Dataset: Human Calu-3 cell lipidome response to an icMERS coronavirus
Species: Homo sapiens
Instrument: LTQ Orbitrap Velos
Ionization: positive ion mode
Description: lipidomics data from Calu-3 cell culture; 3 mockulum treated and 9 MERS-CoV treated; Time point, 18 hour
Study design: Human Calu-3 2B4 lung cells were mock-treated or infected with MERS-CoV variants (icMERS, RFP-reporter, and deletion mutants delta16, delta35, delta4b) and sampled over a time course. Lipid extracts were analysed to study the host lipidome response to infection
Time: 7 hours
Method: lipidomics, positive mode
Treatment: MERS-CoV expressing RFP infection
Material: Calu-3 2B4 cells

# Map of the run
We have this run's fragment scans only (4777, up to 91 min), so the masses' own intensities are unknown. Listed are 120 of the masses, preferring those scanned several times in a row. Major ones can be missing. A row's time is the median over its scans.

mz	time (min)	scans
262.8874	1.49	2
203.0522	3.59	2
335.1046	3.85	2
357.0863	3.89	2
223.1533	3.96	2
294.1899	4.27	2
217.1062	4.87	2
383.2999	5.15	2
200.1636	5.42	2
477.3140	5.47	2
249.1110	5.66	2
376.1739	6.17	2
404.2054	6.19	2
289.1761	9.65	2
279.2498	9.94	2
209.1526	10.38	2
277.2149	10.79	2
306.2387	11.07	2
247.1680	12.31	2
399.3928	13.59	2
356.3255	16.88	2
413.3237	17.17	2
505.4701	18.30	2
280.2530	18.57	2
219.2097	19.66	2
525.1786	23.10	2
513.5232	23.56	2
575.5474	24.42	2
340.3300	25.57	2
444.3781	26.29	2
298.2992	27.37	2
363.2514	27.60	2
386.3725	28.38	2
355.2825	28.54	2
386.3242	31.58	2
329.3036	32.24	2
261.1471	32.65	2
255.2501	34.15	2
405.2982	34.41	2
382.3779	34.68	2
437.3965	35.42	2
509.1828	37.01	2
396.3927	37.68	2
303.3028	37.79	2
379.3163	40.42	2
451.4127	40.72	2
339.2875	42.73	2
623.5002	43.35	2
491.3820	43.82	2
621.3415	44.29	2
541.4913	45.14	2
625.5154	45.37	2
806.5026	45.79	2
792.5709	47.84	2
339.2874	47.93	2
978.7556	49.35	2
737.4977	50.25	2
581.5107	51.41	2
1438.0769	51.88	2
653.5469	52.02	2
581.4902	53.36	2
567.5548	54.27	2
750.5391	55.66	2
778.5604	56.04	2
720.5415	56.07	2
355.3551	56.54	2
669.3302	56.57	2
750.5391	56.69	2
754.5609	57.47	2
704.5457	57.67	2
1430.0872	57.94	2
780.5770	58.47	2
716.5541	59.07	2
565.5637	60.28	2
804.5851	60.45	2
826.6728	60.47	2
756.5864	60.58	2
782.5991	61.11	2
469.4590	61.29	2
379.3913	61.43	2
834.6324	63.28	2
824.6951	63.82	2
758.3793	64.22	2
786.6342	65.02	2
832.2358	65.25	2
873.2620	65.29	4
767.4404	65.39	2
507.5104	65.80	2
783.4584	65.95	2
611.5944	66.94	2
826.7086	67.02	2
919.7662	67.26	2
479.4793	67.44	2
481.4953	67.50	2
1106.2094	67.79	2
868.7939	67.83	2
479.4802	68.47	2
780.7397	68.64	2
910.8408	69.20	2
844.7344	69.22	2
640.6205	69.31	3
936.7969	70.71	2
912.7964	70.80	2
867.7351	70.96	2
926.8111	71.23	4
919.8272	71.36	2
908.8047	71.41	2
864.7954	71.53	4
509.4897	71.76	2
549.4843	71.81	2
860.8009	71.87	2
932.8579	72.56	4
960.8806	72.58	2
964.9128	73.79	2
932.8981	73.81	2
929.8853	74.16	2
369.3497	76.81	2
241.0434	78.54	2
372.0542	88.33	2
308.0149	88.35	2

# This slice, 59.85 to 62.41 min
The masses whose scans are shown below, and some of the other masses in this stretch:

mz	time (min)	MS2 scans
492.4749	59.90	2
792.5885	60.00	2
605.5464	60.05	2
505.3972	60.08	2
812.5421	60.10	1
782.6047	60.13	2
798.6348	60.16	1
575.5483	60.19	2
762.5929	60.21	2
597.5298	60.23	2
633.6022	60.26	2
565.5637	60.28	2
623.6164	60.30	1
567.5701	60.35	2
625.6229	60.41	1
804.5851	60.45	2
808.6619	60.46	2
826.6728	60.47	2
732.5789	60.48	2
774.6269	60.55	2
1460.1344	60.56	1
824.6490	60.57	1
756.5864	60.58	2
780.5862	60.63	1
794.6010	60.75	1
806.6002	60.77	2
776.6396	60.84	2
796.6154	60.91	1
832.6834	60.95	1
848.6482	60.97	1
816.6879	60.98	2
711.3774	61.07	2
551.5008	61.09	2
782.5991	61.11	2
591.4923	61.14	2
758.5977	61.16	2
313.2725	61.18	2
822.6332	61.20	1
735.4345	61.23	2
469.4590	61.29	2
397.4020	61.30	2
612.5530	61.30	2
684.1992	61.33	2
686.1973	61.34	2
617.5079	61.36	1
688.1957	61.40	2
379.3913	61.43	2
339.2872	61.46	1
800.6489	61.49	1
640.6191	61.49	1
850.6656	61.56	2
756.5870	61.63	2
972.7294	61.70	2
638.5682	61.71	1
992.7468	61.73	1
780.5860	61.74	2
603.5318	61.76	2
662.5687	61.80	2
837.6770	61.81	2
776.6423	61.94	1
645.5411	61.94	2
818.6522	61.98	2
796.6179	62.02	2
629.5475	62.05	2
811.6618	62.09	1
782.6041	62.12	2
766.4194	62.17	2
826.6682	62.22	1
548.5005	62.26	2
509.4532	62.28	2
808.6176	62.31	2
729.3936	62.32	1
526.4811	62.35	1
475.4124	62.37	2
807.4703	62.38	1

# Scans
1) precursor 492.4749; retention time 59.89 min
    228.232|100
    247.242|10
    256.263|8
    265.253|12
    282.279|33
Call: C32H62NO2+; most likely C32H61NO2 as [M+H]+. No structure assigned.
Ranked candidates for C32H61NO2 [M+H]+: CCCCCCCCC=CCCCCCCCC(=O)NC(=O)CCCCCCCCCCCCC (in silico), p=20% | something else, p=80%
Fragment ions: 228.232: C14H30NO+ | 247.242: C18H31+ | 256.263: C16H34NO+ | 265.253: C18H33O+ | 282.279: C18H36NO+

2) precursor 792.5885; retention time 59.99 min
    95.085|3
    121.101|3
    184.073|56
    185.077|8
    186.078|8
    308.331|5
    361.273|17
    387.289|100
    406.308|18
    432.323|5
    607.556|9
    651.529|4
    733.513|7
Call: Tentative composition C46H83NO7P+.
Fragment ions: 184.073: C5H15NO4P+ | 308.331: C21H42N+ | 361.273: C23H37O3+ | 387.289: C25H39O3+ | 406.308: C21H45NO4P+ | 432.323: C23H47NO4P+ | 733.513: C43H74O7P+

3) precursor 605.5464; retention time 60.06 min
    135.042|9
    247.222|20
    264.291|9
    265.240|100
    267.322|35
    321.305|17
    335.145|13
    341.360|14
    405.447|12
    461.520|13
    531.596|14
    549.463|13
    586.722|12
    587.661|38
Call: Tentative composition C39H73O4+. This scan alone may not settle the call.

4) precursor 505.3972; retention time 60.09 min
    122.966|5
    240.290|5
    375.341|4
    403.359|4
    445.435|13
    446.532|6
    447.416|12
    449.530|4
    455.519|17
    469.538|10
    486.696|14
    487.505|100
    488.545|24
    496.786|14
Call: Tentative composition C30H53N2O4+. This scan alone may not settle the call.

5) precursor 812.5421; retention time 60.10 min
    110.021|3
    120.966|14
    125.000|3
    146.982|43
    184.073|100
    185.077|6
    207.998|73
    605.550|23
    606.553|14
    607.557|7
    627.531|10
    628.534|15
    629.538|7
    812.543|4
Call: Likely the lipid PS 38:4 (C44H78NO10P, [M+H]+).
Fragment ions: 184.073: C5H15NO4P+ | 605.550: C39H73O4+ | 812.543: C44H79NO10P+ (precursor)

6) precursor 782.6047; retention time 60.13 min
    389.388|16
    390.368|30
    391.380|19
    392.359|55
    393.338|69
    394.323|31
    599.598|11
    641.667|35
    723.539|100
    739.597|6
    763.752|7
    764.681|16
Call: Tentative composition C45H85NO7P+. This scan alone may not settle the call.

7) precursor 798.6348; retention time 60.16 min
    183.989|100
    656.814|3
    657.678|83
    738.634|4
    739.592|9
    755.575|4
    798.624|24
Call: Tentative composition C46H89NO7P+. This scan alone may not settle the call.

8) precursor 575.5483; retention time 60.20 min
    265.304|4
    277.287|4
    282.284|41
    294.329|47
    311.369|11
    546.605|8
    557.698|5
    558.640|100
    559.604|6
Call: Composition C37H71N2O2+; not identified further. This scan alone may not settle the call. Some main peaks are unassigned, so the spectrum may be mixed.

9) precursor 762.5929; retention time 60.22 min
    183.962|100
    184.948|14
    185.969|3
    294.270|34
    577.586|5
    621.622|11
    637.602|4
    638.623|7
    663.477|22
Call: Composition C42H85NO8P+; not identified further. This scan alone may not settle the call. Some main peaks are unassigned, so the spectrum may be mixed.

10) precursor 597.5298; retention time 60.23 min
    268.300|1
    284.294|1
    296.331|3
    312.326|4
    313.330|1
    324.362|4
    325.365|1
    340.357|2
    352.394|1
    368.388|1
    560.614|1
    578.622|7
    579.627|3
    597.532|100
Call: Composition C37H70N2NaO2+; not identified further. This ion alone may not settle the call.
Fragment ions: 268.300: C18H38N+ | 284.294: C18H38NO+ | 296.331: C20H42N+ | 312.326: C20H42NO+ | 324.362: C22H46N+ | 340.357: C22H46NO+ | 352.394: C24H50N+ | 368.388: C24H50NO+ | 597.532: C37H70N2NaO2+ (precursor)

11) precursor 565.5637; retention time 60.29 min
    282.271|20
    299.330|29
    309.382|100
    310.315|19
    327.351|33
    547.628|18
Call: Composition C36H73N2O2+; not identified further. This scan alone may not settle the call. Some main peaks are unassigned, so the spectrum may be mixed.

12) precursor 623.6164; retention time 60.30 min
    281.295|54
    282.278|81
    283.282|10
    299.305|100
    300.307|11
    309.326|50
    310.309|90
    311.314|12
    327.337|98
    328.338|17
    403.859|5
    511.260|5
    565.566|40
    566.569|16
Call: Tentative composition C38H79N4O2+. This scan alone may not settle the call.
Ranked candidates for C38H78N4O2 [M+H]+: CCCCCCCCCCCCCCCC(=O)NCCNCCNCCNC(=O)CCCCCCCCCCCCCCC, p=27% | something else, p=73%
Fragment ions: 281.295: C18H37N2+ | 282.278: C18H36NO+ | 299.305: C18H39N2O+ | 309.326: C20H41N2+ | 310.309: C20H40NO+ | 327.337: C20H43N2O+ | 565.566: C36H73N2O2+

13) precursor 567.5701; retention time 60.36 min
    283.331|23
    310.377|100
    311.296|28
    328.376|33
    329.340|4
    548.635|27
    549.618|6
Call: Tentative composition C36H73N2O2+. The selected precursor is its M+2 isotope peak.

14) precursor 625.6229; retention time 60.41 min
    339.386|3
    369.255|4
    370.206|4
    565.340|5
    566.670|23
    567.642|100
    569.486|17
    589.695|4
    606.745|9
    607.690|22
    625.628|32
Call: Likely inorganic or metal-containing ion.

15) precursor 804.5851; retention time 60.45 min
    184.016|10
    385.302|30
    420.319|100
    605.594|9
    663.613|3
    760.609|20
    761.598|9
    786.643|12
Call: Composition C47H83NO7P+; not identified further. This scan alone may not settle the call.

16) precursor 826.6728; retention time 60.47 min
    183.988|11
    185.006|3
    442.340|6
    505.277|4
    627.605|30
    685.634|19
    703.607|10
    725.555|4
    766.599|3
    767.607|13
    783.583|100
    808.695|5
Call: Tentative composition C48H92NO9+. This scan alone may not settle the call.

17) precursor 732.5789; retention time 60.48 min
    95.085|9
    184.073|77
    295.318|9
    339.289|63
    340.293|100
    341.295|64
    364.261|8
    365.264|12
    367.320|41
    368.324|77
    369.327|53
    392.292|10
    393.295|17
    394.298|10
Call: Low-mass fragments fit 95.085 C7H11+. No formula scored well. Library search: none.

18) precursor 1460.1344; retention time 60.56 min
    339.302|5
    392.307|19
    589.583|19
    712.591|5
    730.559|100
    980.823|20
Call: Tentative composition C82H161N2O14P2+. This ion alone may not settle the call. Some main peaks are unassigned, so the spectrum may be mixed.

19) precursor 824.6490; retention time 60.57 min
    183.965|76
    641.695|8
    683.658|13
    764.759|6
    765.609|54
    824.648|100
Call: Likely the lipid PC O-40:4 (C48H90NO7P, [M+H]+). This scan alone may not settle the call.
Fragment ions: 183.965: C2H3NO7P+ | 641.695: C46H89+ | 683.658: C46H85NO2+• | 824.648: C48H91NO7P+ (precursor)

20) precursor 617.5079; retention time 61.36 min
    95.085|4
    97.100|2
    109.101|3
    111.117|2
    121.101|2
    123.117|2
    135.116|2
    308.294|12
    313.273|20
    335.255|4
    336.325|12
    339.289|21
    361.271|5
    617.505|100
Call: Low-mass fragments fit 135.116 C10H15+, 123.117 C9H15+, 121.101 C9H13+, 111.117 C8H15+, 109.101 C8H13+, 97.100 C7H13+, 95.085 C7H11+. Formula candidates: C34H69N2O7+ 0.28. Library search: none.

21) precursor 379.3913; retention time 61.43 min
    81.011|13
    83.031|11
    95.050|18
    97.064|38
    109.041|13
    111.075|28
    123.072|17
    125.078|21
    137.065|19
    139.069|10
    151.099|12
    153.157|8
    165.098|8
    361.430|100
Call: Composition C26H51O+; not identified further. This scan alone may not settle the call. Some main peaks are unassigned, so the spectrum may be mixed.

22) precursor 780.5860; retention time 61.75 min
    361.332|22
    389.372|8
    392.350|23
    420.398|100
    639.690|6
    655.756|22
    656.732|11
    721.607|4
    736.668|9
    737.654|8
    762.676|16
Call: Composition C45H83NO7P+; not identified further. This scan alone may not settle the call.

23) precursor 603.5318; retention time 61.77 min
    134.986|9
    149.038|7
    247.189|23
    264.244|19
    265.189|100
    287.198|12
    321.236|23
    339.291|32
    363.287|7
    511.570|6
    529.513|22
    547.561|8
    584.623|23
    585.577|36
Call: Tentative composition C39H71O4+.

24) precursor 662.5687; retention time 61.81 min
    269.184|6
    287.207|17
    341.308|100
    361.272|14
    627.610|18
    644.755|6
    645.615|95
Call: Tentative composition C41H76NO5+.

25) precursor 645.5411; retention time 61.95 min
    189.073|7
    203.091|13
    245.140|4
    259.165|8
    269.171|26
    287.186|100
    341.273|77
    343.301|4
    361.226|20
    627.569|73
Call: Tentative composition C41H73O5+. This scan alone may not settle the call. Some main peaks are unassigned, so the spectrum may be mixed.

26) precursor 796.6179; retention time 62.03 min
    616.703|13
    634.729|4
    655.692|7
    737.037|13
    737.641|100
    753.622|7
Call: Tentative composition C44H88NNaO7P+. This scan alone may not settle the call. Some main peaks are unassigned, so the spectrum may be mixed.

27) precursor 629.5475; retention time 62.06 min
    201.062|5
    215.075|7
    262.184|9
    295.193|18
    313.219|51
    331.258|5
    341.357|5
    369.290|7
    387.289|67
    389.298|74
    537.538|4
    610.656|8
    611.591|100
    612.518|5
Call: Composition C41H73O4+; not identified further. This scan alone may not settle the call.

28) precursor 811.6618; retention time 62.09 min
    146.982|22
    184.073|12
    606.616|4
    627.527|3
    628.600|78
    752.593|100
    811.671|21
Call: Likely the lipid SM 40:0;O2 (C45H93N2O6P, [M+Na]+).
Fragment ions: 146.982: C2H5NaO4P+ | 606.616: C40H80NO2+ | 752.593: C42H84NNaO6P+ | 811.671: C45H93N2NaO6P+ (precursor)

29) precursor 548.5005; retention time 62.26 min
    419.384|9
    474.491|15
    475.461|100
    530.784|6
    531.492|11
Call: Composition C35H66NO3+; not identified further. This scan alone may not settle the call. Some main peaks are unassigned, so the spectrum may be mixed.

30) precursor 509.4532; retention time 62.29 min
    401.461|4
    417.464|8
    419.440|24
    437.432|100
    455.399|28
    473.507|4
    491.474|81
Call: Tentative composition C32H61O4+. This scan alone may not settle the call. Some main peaks are unassigned, so the spectrum may be mixed.

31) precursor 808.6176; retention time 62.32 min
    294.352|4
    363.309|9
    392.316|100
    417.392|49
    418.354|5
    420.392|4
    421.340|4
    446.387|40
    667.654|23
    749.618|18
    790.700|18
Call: Composition C47H87NO7P+; not identified further. Likely class: Glycerophospholipids. This scan alone may not settle the call.
Fragment ions: 392.316: C24H42NO3+ | 417.392: C25H53O4+ | 749.618: C46H86O5P+

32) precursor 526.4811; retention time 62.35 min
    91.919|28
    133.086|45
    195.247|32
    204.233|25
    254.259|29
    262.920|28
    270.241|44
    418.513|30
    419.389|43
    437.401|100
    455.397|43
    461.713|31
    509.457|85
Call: Tentative composition C32H64NO4+. This scan alone may not settle the call.

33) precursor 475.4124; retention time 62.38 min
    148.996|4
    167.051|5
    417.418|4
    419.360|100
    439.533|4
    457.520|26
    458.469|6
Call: Tentative composition C31H55O3+. This scan alone may not settle the call. Some main peaks are unassigned, so the spectrum may be mixed.

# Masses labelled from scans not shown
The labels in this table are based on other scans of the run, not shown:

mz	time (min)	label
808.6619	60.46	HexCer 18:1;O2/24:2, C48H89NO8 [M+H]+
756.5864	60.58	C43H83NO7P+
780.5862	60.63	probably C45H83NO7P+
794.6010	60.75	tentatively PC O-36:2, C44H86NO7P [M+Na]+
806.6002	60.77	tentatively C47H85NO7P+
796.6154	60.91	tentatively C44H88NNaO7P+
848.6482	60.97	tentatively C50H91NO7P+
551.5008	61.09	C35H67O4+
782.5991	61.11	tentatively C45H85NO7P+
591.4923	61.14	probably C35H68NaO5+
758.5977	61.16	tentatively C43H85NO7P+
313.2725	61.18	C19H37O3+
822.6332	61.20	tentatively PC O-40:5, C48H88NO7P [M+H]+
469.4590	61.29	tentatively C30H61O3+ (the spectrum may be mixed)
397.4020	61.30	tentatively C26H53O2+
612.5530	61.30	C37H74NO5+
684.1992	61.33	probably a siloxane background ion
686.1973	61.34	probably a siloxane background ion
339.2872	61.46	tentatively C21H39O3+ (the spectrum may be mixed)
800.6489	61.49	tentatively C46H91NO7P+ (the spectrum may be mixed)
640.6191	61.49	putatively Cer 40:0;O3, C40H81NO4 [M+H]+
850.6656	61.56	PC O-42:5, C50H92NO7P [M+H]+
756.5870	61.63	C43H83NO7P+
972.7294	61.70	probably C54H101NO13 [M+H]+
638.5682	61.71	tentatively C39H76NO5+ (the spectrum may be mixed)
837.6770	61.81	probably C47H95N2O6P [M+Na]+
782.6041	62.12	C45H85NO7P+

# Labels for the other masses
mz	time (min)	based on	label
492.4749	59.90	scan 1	probably C32H61NO2 [M+H]+
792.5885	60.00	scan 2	tentatively C46H83NO7P+
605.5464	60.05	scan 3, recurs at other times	tentatively C39H73O4+ (perhaps background, or a peak's tail)
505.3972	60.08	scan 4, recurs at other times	tentatively C30H53N2O4+ (perhaps background, or a peak's tail)
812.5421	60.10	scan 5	likely PS 38:4, C44H78NO10P [M+H]+
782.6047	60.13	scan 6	tentatively C45H85NO7P+
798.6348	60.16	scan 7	tentatively C46H89NO7P+
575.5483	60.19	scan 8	probably C37H71N2O2+ (the spectrum may be mixed)
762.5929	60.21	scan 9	probably C42H85NO8P+ (the spectrum may be mixed)
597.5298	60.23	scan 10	probably C37H70N2NaO2+
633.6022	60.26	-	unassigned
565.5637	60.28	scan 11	probably C36H73N2O2+ (the spectrum may be mixed)
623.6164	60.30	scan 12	tentatively C38H79N4O2+
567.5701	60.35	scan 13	perhaps an isotope peak of C36H73N2O2+
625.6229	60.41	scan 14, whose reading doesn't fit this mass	unassigned
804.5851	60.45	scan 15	probably C47H83NO7P+
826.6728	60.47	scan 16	tentatively C48H92NO9+
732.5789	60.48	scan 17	unassigned
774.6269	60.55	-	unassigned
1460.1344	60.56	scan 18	tentatively C82H161N2O14P2+ (the spectrum may be mixed)
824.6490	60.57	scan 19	likely PC O-40:4, C48H90NO7P [M+H]+
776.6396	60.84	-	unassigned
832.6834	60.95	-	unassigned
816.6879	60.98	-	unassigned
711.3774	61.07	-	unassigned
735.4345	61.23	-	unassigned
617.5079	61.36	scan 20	unassigned
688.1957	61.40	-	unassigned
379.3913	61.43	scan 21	probably C26H51O+ (the spectrum may be mixed)
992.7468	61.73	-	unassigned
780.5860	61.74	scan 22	probably C45H83NO7P+
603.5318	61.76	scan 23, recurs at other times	tentatively C39H71O4+ (perhaps background, or a peak's tail)
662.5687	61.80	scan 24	tentatively C41H76NO5+
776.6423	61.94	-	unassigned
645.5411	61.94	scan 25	tentatively C41H73O5+ (the spectrum may be mixed)
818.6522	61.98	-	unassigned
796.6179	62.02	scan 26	tentatively C44H88NNaO7P+ (the spectrum may be mixed)
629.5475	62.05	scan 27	probably C41H73O4+
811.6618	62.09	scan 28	likely SM 40:0;O2, C45H93N2O6P [M+Na]+
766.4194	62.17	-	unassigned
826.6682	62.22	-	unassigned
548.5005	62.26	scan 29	probably C35H66NO3+ (the spectrum may be mixed)
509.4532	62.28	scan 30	tentatively C32H61O4+ (the spectrum may be mixed)
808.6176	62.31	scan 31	probably C47H87NO7P+
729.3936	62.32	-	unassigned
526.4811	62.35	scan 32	tentatively C32H64NO4+
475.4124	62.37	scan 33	tentatively C31H55O3+ (the spectrum may be mixed)
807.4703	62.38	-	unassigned